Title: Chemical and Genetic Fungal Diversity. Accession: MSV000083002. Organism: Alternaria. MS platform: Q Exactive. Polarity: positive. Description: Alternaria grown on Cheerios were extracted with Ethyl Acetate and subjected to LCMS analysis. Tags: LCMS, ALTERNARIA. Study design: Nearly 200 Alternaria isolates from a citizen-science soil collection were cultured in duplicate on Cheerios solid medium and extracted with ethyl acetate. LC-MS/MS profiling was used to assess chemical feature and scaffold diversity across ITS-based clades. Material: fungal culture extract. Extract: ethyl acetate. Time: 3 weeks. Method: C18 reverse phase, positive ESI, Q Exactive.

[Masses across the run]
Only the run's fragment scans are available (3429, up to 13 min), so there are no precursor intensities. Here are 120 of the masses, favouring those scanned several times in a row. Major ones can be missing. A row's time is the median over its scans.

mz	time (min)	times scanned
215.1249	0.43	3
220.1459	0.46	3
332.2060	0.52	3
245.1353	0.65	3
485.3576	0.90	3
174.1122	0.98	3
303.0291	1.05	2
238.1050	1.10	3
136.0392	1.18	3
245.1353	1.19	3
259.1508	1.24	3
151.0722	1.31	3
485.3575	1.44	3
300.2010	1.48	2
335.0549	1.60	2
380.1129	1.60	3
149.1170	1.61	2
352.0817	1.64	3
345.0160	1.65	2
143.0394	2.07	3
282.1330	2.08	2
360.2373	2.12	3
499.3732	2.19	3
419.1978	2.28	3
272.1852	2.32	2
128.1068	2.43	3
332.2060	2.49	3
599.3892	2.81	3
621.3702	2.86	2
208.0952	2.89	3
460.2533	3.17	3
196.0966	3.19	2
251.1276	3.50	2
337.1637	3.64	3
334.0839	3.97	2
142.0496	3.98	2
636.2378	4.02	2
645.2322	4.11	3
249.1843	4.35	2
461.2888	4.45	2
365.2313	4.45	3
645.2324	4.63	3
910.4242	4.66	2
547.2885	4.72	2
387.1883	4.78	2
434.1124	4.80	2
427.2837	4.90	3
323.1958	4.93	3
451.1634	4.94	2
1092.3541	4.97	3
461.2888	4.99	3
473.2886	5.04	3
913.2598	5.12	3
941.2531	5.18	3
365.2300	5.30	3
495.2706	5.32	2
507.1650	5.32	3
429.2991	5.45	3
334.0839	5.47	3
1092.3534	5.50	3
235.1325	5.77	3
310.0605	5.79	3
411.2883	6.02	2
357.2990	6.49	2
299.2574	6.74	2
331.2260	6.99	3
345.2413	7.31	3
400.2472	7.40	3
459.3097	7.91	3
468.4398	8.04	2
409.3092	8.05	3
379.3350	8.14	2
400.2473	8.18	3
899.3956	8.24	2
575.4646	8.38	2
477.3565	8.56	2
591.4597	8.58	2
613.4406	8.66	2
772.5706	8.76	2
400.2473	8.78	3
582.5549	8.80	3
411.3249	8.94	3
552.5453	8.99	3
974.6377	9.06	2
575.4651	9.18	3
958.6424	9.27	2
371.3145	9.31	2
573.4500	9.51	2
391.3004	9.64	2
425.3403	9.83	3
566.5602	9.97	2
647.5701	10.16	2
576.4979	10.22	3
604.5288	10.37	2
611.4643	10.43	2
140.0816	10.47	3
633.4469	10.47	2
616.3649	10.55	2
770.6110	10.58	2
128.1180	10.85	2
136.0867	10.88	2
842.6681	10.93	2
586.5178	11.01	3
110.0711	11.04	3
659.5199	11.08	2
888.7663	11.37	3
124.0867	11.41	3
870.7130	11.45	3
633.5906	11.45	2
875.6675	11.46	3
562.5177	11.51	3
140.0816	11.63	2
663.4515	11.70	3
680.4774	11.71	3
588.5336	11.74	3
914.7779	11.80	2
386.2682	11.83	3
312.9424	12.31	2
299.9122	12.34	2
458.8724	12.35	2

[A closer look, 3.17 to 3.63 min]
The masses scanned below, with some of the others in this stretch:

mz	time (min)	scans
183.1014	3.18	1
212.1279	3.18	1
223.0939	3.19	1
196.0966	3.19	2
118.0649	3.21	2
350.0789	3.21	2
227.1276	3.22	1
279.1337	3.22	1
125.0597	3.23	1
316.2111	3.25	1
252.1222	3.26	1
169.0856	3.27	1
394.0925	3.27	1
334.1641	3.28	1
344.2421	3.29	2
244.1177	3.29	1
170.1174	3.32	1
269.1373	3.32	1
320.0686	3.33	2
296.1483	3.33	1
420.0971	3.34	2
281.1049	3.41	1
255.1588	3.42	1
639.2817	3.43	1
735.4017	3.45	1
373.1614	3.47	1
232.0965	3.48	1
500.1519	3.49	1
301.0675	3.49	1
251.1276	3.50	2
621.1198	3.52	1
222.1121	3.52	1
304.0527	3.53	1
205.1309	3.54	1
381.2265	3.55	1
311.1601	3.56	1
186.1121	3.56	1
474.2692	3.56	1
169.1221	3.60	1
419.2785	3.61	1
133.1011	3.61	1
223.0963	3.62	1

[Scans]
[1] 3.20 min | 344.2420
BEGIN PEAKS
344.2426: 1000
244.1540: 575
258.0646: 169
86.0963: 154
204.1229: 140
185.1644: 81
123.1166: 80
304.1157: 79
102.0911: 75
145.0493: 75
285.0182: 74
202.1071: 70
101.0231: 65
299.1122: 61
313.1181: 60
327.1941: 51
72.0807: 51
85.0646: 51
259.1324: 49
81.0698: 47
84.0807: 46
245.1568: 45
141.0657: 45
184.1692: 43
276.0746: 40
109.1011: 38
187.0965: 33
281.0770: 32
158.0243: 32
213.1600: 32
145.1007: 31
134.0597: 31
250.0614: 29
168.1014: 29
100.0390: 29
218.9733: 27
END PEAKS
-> C18H34NO5+; most likely C18H33NO5 as [M+H]+. No structure assigned. Class: Fatty Acyls. This scan alone may not settle the call.
Annotated peaks: 344.2426 precursor; 244.1540 C12H22NO4+; 204.1229 C9H18NO4+; 202.1071 C9H16NO4+; 187.0965 C9H15O4+; 184.1692 C11H22NO+; 168.1014 C9H14NO2+; 145.1007 C11H13+; 145.0493 C6H9O4+; 134.0597 C8H8NO+; 123.1166 C9H15+; 109.1011 C8H13+; 102.0911 C5H12NO+; 101.0231 C4H5O3+; 100.0390 C4H6NO2+; 86.0963 C5H12N+; 85.0646 C5H9O+; 84.0807 C5H10N+; 81.0698 C6H9+; 72.0807 C4H10N+
Structure candidates for C18H33NO5 [M+H]+, most likely first: 0.06 CCCOC(=O)CCC(=O)OC1CC(C)(C)N(CCO)C(C)(C)C1 (in silico); 0.04 CC(C)OC(=O)CCC(=O)OC1CC(C)(C)N(CCO)C(C)(C)C1 (in silico); 0.90 something else

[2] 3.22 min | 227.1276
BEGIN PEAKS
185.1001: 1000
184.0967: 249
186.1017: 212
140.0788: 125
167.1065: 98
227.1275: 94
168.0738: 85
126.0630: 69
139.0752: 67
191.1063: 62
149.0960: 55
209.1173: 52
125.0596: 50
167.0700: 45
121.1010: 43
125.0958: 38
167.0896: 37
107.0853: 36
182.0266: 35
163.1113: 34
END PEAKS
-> Ion formula C12H19O4+; adduct and structure open. This scan alone may not settle the call. Much of the strong signal is not assigned to this ion.

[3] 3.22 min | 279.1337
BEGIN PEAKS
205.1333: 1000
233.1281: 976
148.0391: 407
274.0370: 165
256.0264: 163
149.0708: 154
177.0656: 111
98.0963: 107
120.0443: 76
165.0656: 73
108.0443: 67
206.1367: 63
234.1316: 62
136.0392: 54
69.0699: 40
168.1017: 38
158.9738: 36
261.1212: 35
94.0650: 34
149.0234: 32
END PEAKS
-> Best ion formula, uncertain: C14H19N2O4+.
Annotated peaks: 233.1281 C13H17N2O2+ (CH2O2 lost); 205.1333 C12H17N2O+ (C2H2O3 lost); 177.0656 C9H9N2O2+; 165.0656 C8H9N2O2+; 149.0708 C8H9N2O+; 148.0391 C8H6NO2+; 136.0392 C7H6NO2+; 120.0443 C7H6NO+; 108.0443 C6H6NO+; 98.0963 C6H12N+

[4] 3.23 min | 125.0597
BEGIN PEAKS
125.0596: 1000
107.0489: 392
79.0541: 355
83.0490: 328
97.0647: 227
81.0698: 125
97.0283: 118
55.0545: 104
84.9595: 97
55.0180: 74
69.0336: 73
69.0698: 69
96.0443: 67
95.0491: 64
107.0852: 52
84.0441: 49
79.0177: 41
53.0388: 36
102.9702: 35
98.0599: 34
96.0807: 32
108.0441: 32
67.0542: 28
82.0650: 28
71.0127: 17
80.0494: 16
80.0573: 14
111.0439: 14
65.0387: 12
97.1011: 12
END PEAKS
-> C7H9O2+; most likely C7H8O2 as [M+H]+. No structure assigned.
Annotated peaks: 125.0596 precursor; 107.0489 C7H7O+ (H2O lost); 97.0647 C6H9O+ (CO lost); 97.0283 C5H5O2+ (C2H4 lost); 95.0491 C6H7O+ (CH2O lost); 83.0490 C5H7O+ (C2H2O lost); 81.0698 C6H9+ (CO2 lost); 79.0541 C6H7+ (CH2O2 lost); 79.0177 C5H3O+ (C2H6O lost); 71.0127 C3H3O2+ (C4H6 lost); 69.0698 C5H9+ (C2O2 lost); 69.0336 C4H5O+ (C3H4O lost); 67.0542 C5H7+ (C2H2O2 lost); 55.0545 C4H7+ (C3H2O2 lost); 55.0180 C3H3O+ (C4H6O lost); 53.0388 C4H5+ (C3H4O2 lost)

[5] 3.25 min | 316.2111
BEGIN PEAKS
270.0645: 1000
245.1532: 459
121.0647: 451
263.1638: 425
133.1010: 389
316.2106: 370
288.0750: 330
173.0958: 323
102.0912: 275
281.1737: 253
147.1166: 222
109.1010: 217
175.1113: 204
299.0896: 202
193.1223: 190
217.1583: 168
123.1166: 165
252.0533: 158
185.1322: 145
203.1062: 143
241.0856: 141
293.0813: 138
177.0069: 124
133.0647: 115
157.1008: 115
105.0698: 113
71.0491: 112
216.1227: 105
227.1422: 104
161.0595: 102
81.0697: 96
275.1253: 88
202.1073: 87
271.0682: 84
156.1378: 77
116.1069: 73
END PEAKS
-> Ion formula C16H30NO5+; adduct and structure open.
Annotated peaks: 316.2106 precursor; 281.1737 C16H25O4+ (H2O + NH3 lost); 263.1638 C16H23O3+ (2 H2O + NH3 lost); 245.1532 C16H21O2+; 227.1422 C16H19O+; 217.1583 C15H21O+; 216.1227 C10H18NO4+; 203.1062 C13H15O2+; 202.1073 C9H16NO4+; 185.1322 C14H17+; 173.0958 C12H13O+; 161.0595 C10H9O2+; 157.1008 C12H13+; 156.1378 C9H18NO+; 147.1166 C11H15+; 133.1010 C10H13+; 133.0647 C9H9O+; 123.1166 C9H15+; 121.0647 C8H9O+; 109.1010 C8H13+; 105.0698 C8H9+; 81.0697 C6H9+; 71.0491 C4H7O+

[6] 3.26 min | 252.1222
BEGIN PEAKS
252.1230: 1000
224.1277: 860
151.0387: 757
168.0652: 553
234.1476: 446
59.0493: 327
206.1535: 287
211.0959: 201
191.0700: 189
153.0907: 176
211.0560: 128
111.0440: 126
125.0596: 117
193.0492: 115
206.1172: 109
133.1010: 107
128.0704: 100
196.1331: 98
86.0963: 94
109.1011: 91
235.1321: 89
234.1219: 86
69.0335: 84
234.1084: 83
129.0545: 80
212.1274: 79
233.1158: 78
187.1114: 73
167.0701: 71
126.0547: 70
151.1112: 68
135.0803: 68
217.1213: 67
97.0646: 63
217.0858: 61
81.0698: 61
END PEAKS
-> Best ion formula, uncertain: C13H18NO4+. This ion alone may not settle the call.
Annotated peaks: 252.1230 precursor; 224.1277 C12H18NO3+ (CO lost); 217.0858 C13H13O3+ (H2O + NH3 lost); 211.0959 C11H15O4+ (C2H3N lost); 206.1172 C12H16NO2+ (CH2O2 lost); 196.1331 C11H18NO2+ (C2O2 lost); 193.0492 C10H9O4+ (C3H9N lost); 191.0700 C11H11O3+ (C2H7NO lost); 168.0652 C8H10NO3+ (C5H8O lost); 167.0701 C9H11O3+ (C4H7NO lost); 153.0907 C9H13O2+ (C4H5NO2 lost); 151.1112 C10H15O+; 151.0387 C8H7O3+; 135.0803 C9H11O+; 133.1010 C10H13+; 129.0545 C6H9O3+; 125.0596 C7H9O2+; 111.0440 C6H7O2+; 109.1011 C8H13+; 97.0646 C6H9O+; 81.0698 C6H9+; 69.0335 C4H5O+; 59.0493 C3H7O+

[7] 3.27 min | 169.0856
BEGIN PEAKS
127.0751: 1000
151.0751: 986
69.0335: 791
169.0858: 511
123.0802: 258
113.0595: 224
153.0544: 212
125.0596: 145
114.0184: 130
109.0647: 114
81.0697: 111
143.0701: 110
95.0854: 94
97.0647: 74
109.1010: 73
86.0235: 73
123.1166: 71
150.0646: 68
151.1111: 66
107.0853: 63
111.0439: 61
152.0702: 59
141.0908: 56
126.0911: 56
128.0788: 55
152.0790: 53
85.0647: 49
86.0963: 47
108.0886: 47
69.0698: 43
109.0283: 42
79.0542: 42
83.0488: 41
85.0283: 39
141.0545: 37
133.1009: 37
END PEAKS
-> C9H13O3+; most likely C9H12O3 as [M+H]+. No structure assigned.
Annotated peaks: 169.0858 precursor; 153.0544 C8H9O3+ (CH4 lost); 151.0751 C9H11O2+ (H2O lost); 143.0701 C7H11O3+ (C2H2 lost); 141.0908 C8H13O2+ (CO lost); 127.0751 C7H11O2+ (C2H2O lost); 125.0596 C7H9O2+ (C2H4O lost); 123.0802 C8H11O+ (CH2O2 lost); 113.0595 C6H9O2+ (C3H4O lost); 111.0439 C6H7O2+ (C3H6O lost); 109.0647 C7H9O+ (C2H4O2 lost); 109.0283 C6H5O2+ (C3H8O lost); 107.0853 C8H11+ (CH2O3 lost); 97.0647 C6H9O+ (C3H4O2 lost); 95.0854 C7H11+ (C2H2O3 lost); 85.0647 C5H9O+ (C4H4O2 lost); 83.0488 C5H7O+ (C4H6O2 lost); 81.0697 C6H9+ (C3H4O3 lost); 79.0542 C6H7+ (C3H6O3 lost); 69.0698 C5H9+; 69.0335 C4H5O+

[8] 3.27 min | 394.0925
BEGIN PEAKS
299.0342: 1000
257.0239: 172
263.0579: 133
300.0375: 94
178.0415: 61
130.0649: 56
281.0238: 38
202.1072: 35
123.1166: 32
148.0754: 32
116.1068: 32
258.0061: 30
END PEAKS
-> C15H22Cl2N3O5+; most likely C15H18Cl2N2O5 as [M+NH4]+. No structure assigned.
Annotated peaks: 299.0342 C13H13Cl2N2O2+; 263.0579 C13H12ClN2O2+; 257.0239 C11H11Cl2N2O+; 178.0415 C10H9ClN+; 130.0649 C9H8N+
Structure candidates for C15H18Cl2N2O5 [M+NH4]+, most likely first: 0.20 CC(=O)Nc1ccc(C(O)C(COC(C)=O)NC(=O)C(Cl)Cl)cc1 (in silico); 0.80 something else

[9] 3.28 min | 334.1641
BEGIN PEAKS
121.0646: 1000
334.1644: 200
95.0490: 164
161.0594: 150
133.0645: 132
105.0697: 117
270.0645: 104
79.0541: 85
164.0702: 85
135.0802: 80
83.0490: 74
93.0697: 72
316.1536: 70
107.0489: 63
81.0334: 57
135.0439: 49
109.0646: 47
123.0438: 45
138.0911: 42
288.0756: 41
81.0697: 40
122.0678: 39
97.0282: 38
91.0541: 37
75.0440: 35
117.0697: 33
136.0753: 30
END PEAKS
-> Ion formula C18H24NO5+; adduct and structure open.
Annotated peaks: 334.1644 precursor; 316.1536 C18H22NO4+ (H2O lost); 164.0702 C9H10NO2+; 161.0594 C10H9O2+; 138.0911 C8H12NO+; 135.0802 C9H11O+; 135.0439 C8H7O2+; 133.0645 C9H9O+; 123.0438 C7H7O2+; 121.0646 C8H9O+; 109.0646 C7H9O+; 107.0489 C7H7O+; 105.0697 C8H9+; 95.0490 C6H7O+; 93.0697 C7H9+; 83.0490 C5H7O+; 81.0697 C6H9+; 81.0334 C5H5O+; 79.0541 C6H7+

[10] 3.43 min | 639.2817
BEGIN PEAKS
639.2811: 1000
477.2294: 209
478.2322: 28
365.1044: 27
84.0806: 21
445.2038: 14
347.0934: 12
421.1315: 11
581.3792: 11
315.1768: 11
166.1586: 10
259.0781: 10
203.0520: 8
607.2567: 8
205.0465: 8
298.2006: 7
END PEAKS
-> C26H48NaO16+; most likely C26H48O16 as [M+Na]+. No structure assigned.
Annotated peaks: 639.2811 precursor; 477.2294 C20H38NaO11+; 445.2038 C19H34NaO10+; 421.1315 C15H26NaO12+; 365.1044 C12H22NaO11+; 347.0934 C12H20NaO10+; 315.1768 C14H28NaO6+; 259.0781 C9H16NaO7+

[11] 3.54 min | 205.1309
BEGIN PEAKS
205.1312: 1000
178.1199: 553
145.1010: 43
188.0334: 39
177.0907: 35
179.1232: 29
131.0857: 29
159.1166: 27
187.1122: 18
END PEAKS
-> Best ion formula, uncertain: C10H18N2NaO+.
Annotated peaks: 205.1312 precursor; 178.1199 C9H17NNaO+ (HCN lost); 131.0857 C10H11+

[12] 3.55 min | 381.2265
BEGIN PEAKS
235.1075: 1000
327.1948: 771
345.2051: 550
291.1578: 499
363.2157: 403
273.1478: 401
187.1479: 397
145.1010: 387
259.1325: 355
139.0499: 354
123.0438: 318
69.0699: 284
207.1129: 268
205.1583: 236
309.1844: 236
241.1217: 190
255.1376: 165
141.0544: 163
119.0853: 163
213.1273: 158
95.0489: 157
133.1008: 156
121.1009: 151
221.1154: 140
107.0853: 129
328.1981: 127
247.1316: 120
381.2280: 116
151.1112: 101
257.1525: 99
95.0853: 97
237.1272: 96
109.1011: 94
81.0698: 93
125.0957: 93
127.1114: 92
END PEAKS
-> C21H33O6+; most likely C21H32O6 as [M+H]+. No structure assigned. Class: Prenol lipids.
Annotated peaks: 381.2280 precursor; 363.2157 C21H31O5+ (H2O lost); 345.2051 C21H29O4+ (2 H2O lost); 327.1948 C21H27O3+ (3 H2O lost); 309.1844 C21H25O2+; 291.1578 C17H23O4+ (C4H10O2 lost); 247.1316 C15H19O3+; 205.1583 C14H21O+; 187.1479 C14H19+; 151.1112 C10H15O+; 145.1010 C11H13+; 141.0544 C7H9O3+; 133.1008 C10H13+; 127.1114 C8H15O+; 125.0957 C8H13O+; 123.0438 C7H7O2+; 119.0853 C9H11+; 109.1011 C8H13+; 107.0853 C8H11+; 95.0853 C7H11+; 95.0489 C6H7O+; 81.0698 C6H9+; 69.0699 C5H9+

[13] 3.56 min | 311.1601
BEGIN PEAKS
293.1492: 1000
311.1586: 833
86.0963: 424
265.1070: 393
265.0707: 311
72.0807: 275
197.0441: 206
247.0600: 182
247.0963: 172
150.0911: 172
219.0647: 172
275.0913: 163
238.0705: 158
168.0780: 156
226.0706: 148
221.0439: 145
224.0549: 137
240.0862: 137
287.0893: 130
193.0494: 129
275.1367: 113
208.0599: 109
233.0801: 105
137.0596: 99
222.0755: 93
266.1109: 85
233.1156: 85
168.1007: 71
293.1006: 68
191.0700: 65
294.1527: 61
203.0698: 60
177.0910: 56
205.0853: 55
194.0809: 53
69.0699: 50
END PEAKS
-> Tentative formulas, best first: C15H23N2O5+ 0.75. If right, neutral C15H22N2O5, [M+H]+. If C15H23N2O5+: fragments: 293.1492 C15H21N2O4+, 265.1070 C14H17O5+, 247.0963 C14H15O4+, 240.0862 C11H14NO5+, 238.0705 C11H12NO5+, 233.0801 C13H13O4+, 226.0706 C10H12NO5+, 224.0549 C10H10NO5+, 222.0755 C11H12NO4+, 219.0647 C12H11O4+, 208.0599 C10H10NO4+, 205.0853 C12H13O3+, 203.0698 C12H11O3+, 197.0441 C9H9O5+, 194.0809 C10H12NO3+, 193.0494 C10H9O4+, 191.0700 C11H11O3+, 177.0910 C11H13O2+, 168.1007 C9H14NO2+, 150.0911 C9H12NO+, 137.0596 C8H9O2+, 86.0963 C5H12N+, 72.0807 C4H10N+, 69.0699 C5H9+. Neutral losses: H2O to 293.1492.

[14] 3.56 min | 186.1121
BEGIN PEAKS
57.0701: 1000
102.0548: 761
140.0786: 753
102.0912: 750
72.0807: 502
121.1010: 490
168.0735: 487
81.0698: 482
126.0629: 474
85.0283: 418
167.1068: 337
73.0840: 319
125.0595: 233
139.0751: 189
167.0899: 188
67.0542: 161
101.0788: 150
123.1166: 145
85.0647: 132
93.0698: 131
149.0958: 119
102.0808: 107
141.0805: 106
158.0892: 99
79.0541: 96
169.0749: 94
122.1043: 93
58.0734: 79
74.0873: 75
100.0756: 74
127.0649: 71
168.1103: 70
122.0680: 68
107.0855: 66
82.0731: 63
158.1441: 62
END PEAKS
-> C9H16NO3+; most likely C9H15NO3 as [M+H]+. No structure assigned.
Annotated peaks: 139.0751 C8H11O2+ (CH5NO lost); 125.0595 C7H9O2+ (C2H7NO lost); 107.0855 C8H11+ (CH5NO3 lost); 102.0912 C5H12NO+ (C4H4O2 lost); 102.0548 C4H8NO2+ (C5H8O lost); 100.0756 C5H10NO+ (C4H6O2 lost); 93.0698 C7H9+ (C2H7NO3 lost); 85.0647 C5H9O+; 85.0283 C4H5O2+; 81.0698 C6H9+; 79.0541 C6H7+; 72.0807 C4H10N+; 67.0542 C5H7+; 57.0701 C4H9+

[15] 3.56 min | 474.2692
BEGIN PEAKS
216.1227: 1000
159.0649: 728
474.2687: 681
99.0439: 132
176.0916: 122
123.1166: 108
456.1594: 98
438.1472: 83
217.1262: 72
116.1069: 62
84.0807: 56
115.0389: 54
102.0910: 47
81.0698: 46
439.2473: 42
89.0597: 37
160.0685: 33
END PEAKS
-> C23H40NO9+; most likely C23H39NO9 as [M+H]+. No structure assigned. This scan alone may not settle the call.
Annotated peaks: 474.2687 precursor; 216.1227 C10H18NO4+; 176.0916 C7H14NO4+; 159.0649 C7H11O4+; 123.1166 C9H15+; 116.1069 C6H14NO+; 115.0389 C5H7O3+; 102.0910 C5H12NO+; 99.0439 C5H7O2+; 84.0807 C5H10N+; 81.0698 C6H9+
Structure candidates for C23H39NO9 [M+H]+, most likely first: 0.16 COC(=O)CCC(=O)OCCOCCN1C(C)(C)CC(OC(=O)CCC(=O)OC)CC1(C)C (in silico); 0.84 something else

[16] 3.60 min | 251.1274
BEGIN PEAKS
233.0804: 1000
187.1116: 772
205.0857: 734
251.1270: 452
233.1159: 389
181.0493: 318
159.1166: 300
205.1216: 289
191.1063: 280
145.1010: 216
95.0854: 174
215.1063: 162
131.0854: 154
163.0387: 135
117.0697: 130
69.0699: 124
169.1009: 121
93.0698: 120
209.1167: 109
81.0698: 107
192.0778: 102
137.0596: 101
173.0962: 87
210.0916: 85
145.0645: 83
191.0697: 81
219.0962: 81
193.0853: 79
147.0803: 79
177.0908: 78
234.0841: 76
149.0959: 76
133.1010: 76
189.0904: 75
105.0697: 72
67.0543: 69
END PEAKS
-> C14H19O4+; most likely C14H18O4 as [M+H]+. No structure assigned.
Annotated peaks: 251.1270 precursor; 233.1159 C14H17O3+ (H2O lost); 215.1063 C14H15O2+ (2 H2O lost); 209.1167 C12H17O3+ (C2H2O lost); 205.1216 C13H17O2+ (CH2O2 lost); 205.0857 C12H13O3+ (C2H6O lost); 193.0853 C11H13O3+ (C3H6O lost); 192.0778 C11H12O3+•; 191.1063 C12H15O2+ (C2H4O2 lost); 191.0697 C11H11O3+ (C3H8O lost); 189.0904 C12H13O2+ (C2H6O2 lost); 187.1116 C13H15O+ (CH2O2 + H2O lost); 181.0493 C9H9O4+ (C5H10 lost); 177.0908 C11H13O2+ (C3H6O2 lost); 173.0962 C12H13O+ (C2H6O3 lost); 169.1009 C13H13+; 163.0387 C9H7O3+ (C5H12O lost); 159.1166 C12H15+ (C2H4O4 lost); 149.0959 C10H13O+; 147.0803 C10H11O+; 145.1010 C11H13+; 145.0645 C10H9O+; 137.0596 C8H9O2+; 133.1010 C10H13+; 131.0854 C10H11+; 117.0697 C9H9+; 105.0697 C8H9+; 95.0854 C7H11+; 93.0698 C7H9+; 81.0698 C6H9+; 69.0699 C5H9+; 67.0543 C5H7+

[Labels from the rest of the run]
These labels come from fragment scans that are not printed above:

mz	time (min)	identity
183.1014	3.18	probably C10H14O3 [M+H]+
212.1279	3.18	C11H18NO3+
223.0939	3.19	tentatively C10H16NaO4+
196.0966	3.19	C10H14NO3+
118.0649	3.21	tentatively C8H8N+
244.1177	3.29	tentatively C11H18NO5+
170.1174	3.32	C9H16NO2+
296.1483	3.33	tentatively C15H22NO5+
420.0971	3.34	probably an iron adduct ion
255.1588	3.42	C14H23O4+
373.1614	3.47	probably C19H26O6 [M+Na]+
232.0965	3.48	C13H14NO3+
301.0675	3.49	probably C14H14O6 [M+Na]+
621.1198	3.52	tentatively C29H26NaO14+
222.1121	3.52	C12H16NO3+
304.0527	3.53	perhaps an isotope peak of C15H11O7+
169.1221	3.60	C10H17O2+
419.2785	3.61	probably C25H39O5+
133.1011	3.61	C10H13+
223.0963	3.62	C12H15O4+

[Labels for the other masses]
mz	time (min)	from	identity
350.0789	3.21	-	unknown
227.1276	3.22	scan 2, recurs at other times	probably C12H19O4+ (the spectrum may be mixed) (perhaps background, or a peak's tail)
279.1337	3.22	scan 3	tentatively C14H19N2O4+
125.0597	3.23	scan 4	probably C7H8O2 [M+H]+
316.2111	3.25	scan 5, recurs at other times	C16H30NO5+ (perhaps background, or a peak's tail)
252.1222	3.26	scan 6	tentatively C13H18NO4+
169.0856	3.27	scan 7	probably C9H12O3 [M+H]+
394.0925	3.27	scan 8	probably C15H18Cl2N2O5 [M+NH4]+
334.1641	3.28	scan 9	C18H24NO5+
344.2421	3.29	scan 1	probably C18H33NO5 [M+H]+
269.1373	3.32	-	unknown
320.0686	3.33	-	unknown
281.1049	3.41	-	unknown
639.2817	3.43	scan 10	probably C26H48O16 [M+Na]+
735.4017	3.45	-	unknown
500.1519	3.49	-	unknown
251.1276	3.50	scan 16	probably C14H18O4 [M+H]+
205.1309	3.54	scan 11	tentatively C10H18N2NaO+
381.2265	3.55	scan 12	probably C21H32O6 [M+H]+
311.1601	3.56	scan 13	unknown
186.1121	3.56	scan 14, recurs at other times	probably C9H15NO3 [M+H]+ (perhaps background, or a peak's tail)
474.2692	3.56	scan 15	probably C23H39NO9 [M+H]+